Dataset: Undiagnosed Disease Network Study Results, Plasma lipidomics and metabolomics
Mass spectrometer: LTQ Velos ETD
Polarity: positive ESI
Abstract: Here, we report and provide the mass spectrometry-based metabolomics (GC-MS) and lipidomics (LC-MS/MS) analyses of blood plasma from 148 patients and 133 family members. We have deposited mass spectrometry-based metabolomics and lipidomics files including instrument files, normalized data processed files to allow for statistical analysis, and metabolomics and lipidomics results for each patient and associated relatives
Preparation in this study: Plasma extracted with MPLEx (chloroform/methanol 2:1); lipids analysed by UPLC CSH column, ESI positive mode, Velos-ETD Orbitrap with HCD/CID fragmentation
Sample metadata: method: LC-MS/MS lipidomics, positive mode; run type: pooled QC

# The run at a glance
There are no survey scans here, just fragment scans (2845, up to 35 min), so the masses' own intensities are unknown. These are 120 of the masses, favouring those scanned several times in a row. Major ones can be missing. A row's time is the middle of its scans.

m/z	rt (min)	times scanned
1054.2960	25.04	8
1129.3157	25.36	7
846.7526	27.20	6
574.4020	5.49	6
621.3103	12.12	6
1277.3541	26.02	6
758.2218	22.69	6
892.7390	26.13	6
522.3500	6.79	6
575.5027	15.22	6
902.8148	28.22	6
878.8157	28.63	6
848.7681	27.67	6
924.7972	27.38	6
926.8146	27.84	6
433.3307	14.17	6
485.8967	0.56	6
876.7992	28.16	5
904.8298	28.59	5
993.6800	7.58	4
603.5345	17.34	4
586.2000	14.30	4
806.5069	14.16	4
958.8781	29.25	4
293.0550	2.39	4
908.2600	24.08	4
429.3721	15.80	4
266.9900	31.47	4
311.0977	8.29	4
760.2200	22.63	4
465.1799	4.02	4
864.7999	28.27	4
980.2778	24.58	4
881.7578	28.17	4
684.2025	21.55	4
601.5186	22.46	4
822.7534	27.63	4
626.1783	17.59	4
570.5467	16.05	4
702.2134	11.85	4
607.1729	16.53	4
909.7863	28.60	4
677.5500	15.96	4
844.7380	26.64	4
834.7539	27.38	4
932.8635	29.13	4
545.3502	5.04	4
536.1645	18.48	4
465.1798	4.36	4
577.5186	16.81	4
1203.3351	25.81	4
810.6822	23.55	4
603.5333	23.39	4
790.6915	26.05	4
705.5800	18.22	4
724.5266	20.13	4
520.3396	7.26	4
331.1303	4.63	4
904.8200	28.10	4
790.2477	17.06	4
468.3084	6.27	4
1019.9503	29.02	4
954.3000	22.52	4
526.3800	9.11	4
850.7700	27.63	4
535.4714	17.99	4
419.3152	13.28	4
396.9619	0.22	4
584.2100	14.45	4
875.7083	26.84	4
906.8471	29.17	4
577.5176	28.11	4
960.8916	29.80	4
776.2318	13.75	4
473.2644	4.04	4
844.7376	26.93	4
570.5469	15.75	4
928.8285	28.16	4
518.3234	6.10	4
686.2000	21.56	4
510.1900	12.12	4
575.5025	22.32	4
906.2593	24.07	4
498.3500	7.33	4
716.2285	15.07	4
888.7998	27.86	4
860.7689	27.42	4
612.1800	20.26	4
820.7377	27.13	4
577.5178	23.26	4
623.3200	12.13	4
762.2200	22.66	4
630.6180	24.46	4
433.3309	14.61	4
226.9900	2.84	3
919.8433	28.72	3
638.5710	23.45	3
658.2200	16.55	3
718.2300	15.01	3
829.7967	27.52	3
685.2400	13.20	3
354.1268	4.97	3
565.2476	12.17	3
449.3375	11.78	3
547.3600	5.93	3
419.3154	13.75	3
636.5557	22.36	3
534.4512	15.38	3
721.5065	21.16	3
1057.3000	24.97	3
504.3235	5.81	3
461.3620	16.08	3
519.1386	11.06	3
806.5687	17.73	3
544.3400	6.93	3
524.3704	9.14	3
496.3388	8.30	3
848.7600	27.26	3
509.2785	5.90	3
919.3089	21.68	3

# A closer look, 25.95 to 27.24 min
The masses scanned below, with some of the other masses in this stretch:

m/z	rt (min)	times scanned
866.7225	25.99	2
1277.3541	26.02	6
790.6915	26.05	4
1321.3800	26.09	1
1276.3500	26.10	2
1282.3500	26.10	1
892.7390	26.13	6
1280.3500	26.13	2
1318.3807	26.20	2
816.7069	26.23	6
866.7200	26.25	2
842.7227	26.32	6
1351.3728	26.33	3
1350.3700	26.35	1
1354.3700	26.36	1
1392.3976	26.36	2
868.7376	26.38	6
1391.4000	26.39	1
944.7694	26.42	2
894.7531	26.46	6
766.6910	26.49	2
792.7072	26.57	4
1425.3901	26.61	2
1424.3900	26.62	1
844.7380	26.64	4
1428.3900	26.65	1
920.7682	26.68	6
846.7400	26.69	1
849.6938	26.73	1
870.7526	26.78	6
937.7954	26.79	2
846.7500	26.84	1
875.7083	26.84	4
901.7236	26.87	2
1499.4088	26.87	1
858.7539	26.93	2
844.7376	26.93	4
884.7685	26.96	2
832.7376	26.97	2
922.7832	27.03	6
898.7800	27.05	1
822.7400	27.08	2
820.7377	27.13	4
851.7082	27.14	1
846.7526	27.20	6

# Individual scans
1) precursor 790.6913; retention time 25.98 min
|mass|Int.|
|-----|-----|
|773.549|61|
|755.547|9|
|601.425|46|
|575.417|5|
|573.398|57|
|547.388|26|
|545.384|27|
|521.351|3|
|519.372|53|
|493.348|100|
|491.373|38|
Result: Composition C49H92NO6+; not identified further. A better scan would help confirm this. Some main peaks are unassigned, so the spectrum may be mixed.

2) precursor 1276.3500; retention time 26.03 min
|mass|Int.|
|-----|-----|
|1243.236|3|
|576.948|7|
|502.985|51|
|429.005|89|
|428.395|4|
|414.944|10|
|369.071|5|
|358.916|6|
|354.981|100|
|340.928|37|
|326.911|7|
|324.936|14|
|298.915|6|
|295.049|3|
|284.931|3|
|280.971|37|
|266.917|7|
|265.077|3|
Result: Likely siloxane background ion. A better scan would help confirm this. (p = 0.93)

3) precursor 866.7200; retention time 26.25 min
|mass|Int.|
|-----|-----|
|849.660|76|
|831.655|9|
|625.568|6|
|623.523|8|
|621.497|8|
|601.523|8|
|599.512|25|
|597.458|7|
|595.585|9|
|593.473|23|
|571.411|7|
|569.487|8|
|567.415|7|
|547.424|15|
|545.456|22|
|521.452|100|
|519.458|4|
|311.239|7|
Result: Best ion formula, uncertain: C55H96NO6+.

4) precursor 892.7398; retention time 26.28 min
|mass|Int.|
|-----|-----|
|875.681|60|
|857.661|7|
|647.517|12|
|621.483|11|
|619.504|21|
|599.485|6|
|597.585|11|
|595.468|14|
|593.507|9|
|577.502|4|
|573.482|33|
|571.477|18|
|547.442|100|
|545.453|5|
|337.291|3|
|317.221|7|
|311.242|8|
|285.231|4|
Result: Best ion formula, uncertain: C57H98NO6+.

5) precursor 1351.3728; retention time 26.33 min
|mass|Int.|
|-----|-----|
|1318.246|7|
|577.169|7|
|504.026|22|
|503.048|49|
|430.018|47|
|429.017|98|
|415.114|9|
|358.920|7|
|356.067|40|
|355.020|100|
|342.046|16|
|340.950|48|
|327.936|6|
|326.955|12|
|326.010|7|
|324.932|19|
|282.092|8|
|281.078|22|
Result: Likely siloxane background ion. A better scan would help confirm this. (p = 0.93)

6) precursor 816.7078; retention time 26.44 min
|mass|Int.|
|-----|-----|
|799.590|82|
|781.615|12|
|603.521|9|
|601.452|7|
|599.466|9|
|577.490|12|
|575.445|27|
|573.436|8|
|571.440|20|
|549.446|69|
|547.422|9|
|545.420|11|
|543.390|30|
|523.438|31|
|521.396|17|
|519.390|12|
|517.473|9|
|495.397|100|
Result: Best ion formula, uncertain: C51H94NO6+. Some main peaks are unassigned, so the spectrum may be mixed.

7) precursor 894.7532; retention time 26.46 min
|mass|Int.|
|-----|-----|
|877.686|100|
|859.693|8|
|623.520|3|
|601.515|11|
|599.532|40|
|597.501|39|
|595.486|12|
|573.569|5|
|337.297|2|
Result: Best ion formula, uncertain: C57H100NO6+.

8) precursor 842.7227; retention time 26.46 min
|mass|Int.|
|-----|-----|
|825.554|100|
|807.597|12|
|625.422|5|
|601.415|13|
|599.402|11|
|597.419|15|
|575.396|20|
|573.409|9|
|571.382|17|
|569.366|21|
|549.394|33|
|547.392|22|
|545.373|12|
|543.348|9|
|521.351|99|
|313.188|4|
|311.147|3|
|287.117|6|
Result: Best ion formula, uncertain: C53H96NO6+. Some main peaks are unassigned, so the spectrum may be mixed.

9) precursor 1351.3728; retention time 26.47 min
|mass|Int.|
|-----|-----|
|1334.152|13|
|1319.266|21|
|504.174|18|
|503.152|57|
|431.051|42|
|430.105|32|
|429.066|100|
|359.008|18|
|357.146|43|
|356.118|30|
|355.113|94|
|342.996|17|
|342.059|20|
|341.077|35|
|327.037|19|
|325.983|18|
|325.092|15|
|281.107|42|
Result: Likely siloxane background ion. A better scan would help confirm this. (p = 0.93)

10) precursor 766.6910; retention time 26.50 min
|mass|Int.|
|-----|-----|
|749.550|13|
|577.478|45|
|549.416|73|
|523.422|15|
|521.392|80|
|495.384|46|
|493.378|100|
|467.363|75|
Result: Best ion formula, uncertain: C47H92NO6+. Some main peaks are unassigned, so the spectrum may be mixed.

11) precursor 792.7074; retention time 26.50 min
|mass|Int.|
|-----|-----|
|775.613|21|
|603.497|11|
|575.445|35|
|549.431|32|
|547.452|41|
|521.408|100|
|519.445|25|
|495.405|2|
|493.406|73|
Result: Best ion formula, uncertain: C49H94NO6+. Some main peaks are unassigned, so the spectrum may be mixed.

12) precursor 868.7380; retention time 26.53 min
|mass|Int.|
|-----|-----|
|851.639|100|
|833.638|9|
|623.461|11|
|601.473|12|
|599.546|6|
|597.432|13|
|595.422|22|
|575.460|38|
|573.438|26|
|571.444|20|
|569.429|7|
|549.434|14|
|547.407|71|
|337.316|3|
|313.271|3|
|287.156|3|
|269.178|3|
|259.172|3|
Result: Best ion formula, uncertain: C55H98NO6+. Some main peaks are unassigned, so the spectrum may be mixed.

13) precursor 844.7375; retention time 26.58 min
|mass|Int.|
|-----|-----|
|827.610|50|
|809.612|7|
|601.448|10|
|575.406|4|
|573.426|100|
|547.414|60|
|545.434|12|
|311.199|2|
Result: Composition C53H98NO6+; not identified further. A better scan would help confirm this. Some main peaks are unassigned, so the spectrum may be mixed.

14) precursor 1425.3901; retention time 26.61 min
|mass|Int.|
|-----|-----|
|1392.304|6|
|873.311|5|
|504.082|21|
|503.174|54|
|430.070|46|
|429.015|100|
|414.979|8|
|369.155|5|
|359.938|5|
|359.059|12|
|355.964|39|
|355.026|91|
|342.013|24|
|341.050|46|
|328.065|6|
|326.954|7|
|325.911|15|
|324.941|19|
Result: Likely siloxane background ion. A better scan would help confirm this. (p = 0.93)

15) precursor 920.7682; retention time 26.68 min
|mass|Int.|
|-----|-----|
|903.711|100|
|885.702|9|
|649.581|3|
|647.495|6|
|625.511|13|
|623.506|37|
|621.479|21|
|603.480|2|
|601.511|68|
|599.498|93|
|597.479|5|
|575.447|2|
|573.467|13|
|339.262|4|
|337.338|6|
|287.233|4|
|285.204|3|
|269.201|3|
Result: Composition C59H102NO6+; not identified further.

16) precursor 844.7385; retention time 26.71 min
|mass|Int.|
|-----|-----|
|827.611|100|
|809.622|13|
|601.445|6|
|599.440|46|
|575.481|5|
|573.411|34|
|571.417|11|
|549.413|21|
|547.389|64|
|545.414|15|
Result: Best ion formula, uncertain: C53H98NO6+. Some main peaks are unassigned, so the spectrum may be mixed.

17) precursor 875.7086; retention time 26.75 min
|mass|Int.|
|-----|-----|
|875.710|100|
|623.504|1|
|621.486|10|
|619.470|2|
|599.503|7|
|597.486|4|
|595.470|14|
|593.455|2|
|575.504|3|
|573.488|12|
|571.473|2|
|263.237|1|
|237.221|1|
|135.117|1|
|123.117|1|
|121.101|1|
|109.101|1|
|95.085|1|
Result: Best ion formula, uncertain: C55H96NaO6+.
Peak assignments:
  95.085 C7H11+
  109.101 C8H13+
  121.101 C9H13+
  123.117 C9H15+
  135.117 C10H15+
  237.221 C16H29O+
  263.237 C18H31O+
  571.473 C37H63O4+
  575.504 C37H67O4+
  619.470 C39H64NaO4+
  875.710 precursor

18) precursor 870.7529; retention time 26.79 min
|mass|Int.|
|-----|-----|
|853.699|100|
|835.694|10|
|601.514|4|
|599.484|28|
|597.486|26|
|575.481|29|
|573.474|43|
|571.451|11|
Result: Best ion formula, uncertain: C55H100NO6+. Some main peaks are unassigned, so the spectrum may be mixed.

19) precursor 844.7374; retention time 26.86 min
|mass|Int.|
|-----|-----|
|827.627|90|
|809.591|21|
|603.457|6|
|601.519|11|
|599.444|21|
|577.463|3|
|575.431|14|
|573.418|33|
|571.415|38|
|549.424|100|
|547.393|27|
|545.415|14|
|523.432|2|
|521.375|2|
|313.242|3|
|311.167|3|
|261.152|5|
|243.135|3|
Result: Composition C53H98NO6+; not identified further. A better scan would help confirm this. Some main peaks are unassigned, so the spectrum may be mixed.

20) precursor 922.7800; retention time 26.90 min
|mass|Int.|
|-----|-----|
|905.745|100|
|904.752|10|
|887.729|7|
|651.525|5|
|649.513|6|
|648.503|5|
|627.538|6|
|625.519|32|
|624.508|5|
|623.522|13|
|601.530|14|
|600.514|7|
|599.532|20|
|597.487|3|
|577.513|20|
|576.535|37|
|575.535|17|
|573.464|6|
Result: Best ion formula, uncertain: C59H104NO6+. A better scan would help confirm this.

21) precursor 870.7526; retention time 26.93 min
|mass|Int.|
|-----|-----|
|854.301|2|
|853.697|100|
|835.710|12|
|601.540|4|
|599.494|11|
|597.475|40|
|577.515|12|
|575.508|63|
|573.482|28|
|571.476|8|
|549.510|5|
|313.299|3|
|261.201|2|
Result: Best ion formula, uncertain: C55H100NO6+.

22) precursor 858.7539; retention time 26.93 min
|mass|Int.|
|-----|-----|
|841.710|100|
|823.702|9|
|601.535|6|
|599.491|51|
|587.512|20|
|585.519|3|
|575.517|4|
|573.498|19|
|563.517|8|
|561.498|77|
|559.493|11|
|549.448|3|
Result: Best ion formula, uncertain: C54H100NO6+. (p = 0.87).
Peak assignments:
  559.493 C33H67O6+
  599.491 C38H65NO4+•

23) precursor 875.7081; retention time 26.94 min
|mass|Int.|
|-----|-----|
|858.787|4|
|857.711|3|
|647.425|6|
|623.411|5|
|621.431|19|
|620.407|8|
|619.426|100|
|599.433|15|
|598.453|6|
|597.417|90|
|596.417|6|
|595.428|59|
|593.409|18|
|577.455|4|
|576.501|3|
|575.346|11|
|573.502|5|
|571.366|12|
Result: Composition C55H96NaO6+; not identified further. A better scan would help confirm this.

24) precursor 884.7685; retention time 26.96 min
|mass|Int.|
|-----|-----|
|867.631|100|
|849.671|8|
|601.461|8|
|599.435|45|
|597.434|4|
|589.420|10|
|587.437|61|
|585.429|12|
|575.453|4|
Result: Best ion formula, uncertain: C56H102NO6+. A better scan would help confirm this. Some main peaks are unassigned, so the spectrum may be mixed.

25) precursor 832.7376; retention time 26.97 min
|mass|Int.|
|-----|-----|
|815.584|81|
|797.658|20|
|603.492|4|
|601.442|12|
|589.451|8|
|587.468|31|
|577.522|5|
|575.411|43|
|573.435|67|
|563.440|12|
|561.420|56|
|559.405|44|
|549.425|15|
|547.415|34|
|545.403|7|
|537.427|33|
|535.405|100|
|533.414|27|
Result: Best ion formula, uncertain: C52H98NO6+. Some main peaks are unassigned, so the spectrum may be mixed.

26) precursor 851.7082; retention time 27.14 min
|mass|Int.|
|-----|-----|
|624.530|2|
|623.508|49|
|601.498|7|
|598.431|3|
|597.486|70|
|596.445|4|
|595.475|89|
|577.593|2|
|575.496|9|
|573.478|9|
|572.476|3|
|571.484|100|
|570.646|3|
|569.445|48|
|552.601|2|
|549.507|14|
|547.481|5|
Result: Best ion formula, uncertain: C53H96NaO6+. A better scan would help confirm this.

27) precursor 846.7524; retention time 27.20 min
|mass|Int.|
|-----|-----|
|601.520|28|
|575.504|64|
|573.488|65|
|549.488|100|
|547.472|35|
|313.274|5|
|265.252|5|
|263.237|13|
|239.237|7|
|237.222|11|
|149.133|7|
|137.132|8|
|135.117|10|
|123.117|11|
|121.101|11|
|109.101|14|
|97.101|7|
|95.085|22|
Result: Level 3: TG 50:3 | C53H96O6 | [M+NH4]+. Sum composition; the individual chains are not resolved.
Peak assignments:
  95.085 C7H11+
  97.101 C7H13+
  109.101 C8H13+
  121.101 C9H13+
  123.117 C9H15+
  135.117 C10H15+
  137.132 C10H17+
  149.133 C11H17+
  237.222 C16H29O+
  239.237 C16H31O+
  263.237 C18H31O+
  265.252 C18H33O+
  313.274 C19H37O3+
  547.472 C35H63O4+
  549.488 C35H65O4+
  573.488 C37H65O4+
  575.504 C37H67O4+
  601.520 C39H69O4+

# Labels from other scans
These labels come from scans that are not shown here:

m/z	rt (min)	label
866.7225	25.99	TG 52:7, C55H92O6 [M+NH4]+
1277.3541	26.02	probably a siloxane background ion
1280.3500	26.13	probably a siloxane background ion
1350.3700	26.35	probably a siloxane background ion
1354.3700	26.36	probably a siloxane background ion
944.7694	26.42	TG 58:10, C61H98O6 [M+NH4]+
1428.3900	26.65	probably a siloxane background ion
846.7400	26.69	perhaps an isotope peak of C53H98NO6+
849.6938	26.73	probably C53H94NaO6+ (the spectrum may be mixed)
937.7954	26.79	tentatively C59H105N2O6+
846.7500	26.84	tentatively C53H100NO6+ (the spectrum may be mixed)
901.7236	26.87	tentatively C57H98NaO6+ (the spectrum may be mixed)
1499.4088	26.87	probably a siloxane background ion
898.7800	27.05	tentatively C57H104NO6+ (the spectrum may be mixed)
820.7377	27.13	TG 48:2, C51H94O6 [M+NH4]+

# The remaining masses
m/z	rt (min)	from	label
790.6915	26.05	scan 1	probably C49H92NO6+ (the spectrum may be mixed)
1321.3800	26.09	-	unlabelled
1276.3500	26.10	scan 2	probably a siloxane background ion
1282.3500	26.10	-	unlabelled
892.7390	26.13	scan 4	tentatively C57H98NO6+
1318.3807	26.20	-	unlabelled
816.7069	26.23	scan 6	tentatively C51H94NO6+ (the spectrum may be mixed)
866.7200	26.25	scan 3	tentatively C55H96NO6+
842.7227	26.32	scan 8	tentatively C53H96NO6+ (the spectrum may be mixed)
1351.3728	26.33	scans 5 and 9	probably a siloxane background ion
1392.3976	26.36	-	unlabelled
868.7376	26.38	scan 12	tentatively C55H98NO6+ (the spectrum may be mixed)
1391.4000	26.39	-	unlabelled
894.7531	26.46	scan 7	tentatively C57H100NO6+
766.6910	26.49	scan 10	tentatively C47H92NO6+ (the spectrum may be mixed)
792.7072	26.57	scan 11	tentatively C49H94NO6+ (the spectrum may be mixed)
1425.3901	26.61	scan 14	probably a siloxane background ion
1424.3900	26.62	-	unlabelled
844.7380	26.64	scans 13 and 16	probably C53H98NO6+ (the spectrum may be mixed)
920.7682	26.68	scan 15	probably C59H102NO6+
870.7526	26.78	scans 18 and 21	tentatively C55H100NO6+ (the spectrum may be mixed)
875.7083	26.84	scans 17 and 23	tentatively C55H96NaO6+
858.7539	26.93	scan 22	tentatively C54H100NO6+
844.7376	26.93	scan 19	probably C53H98NO6+ (the spectrum may be mixed)
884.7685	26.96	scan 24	tentatively C56H102NO6+ (the spectrum may be mixed)
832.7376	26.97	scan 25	tentatively C52H98NO6+ (the spectrum may be mixed)
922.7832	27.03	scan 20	tentatively C59H104NO6+
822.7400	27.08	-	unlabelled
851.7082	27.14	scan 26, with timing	probably [M+Na]+ of the molecule that gives 846.7526 (TG 50:3)
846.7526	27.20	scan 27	TG 50:3, C53H96O6 [M+NH4]+

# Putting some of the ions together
- At 27.20 min, 2 masses probably come from one molecule, TG 50:3 (C53H96O6): 846.7526 [M+NH4]+ and 851.7082 [M+Na]+.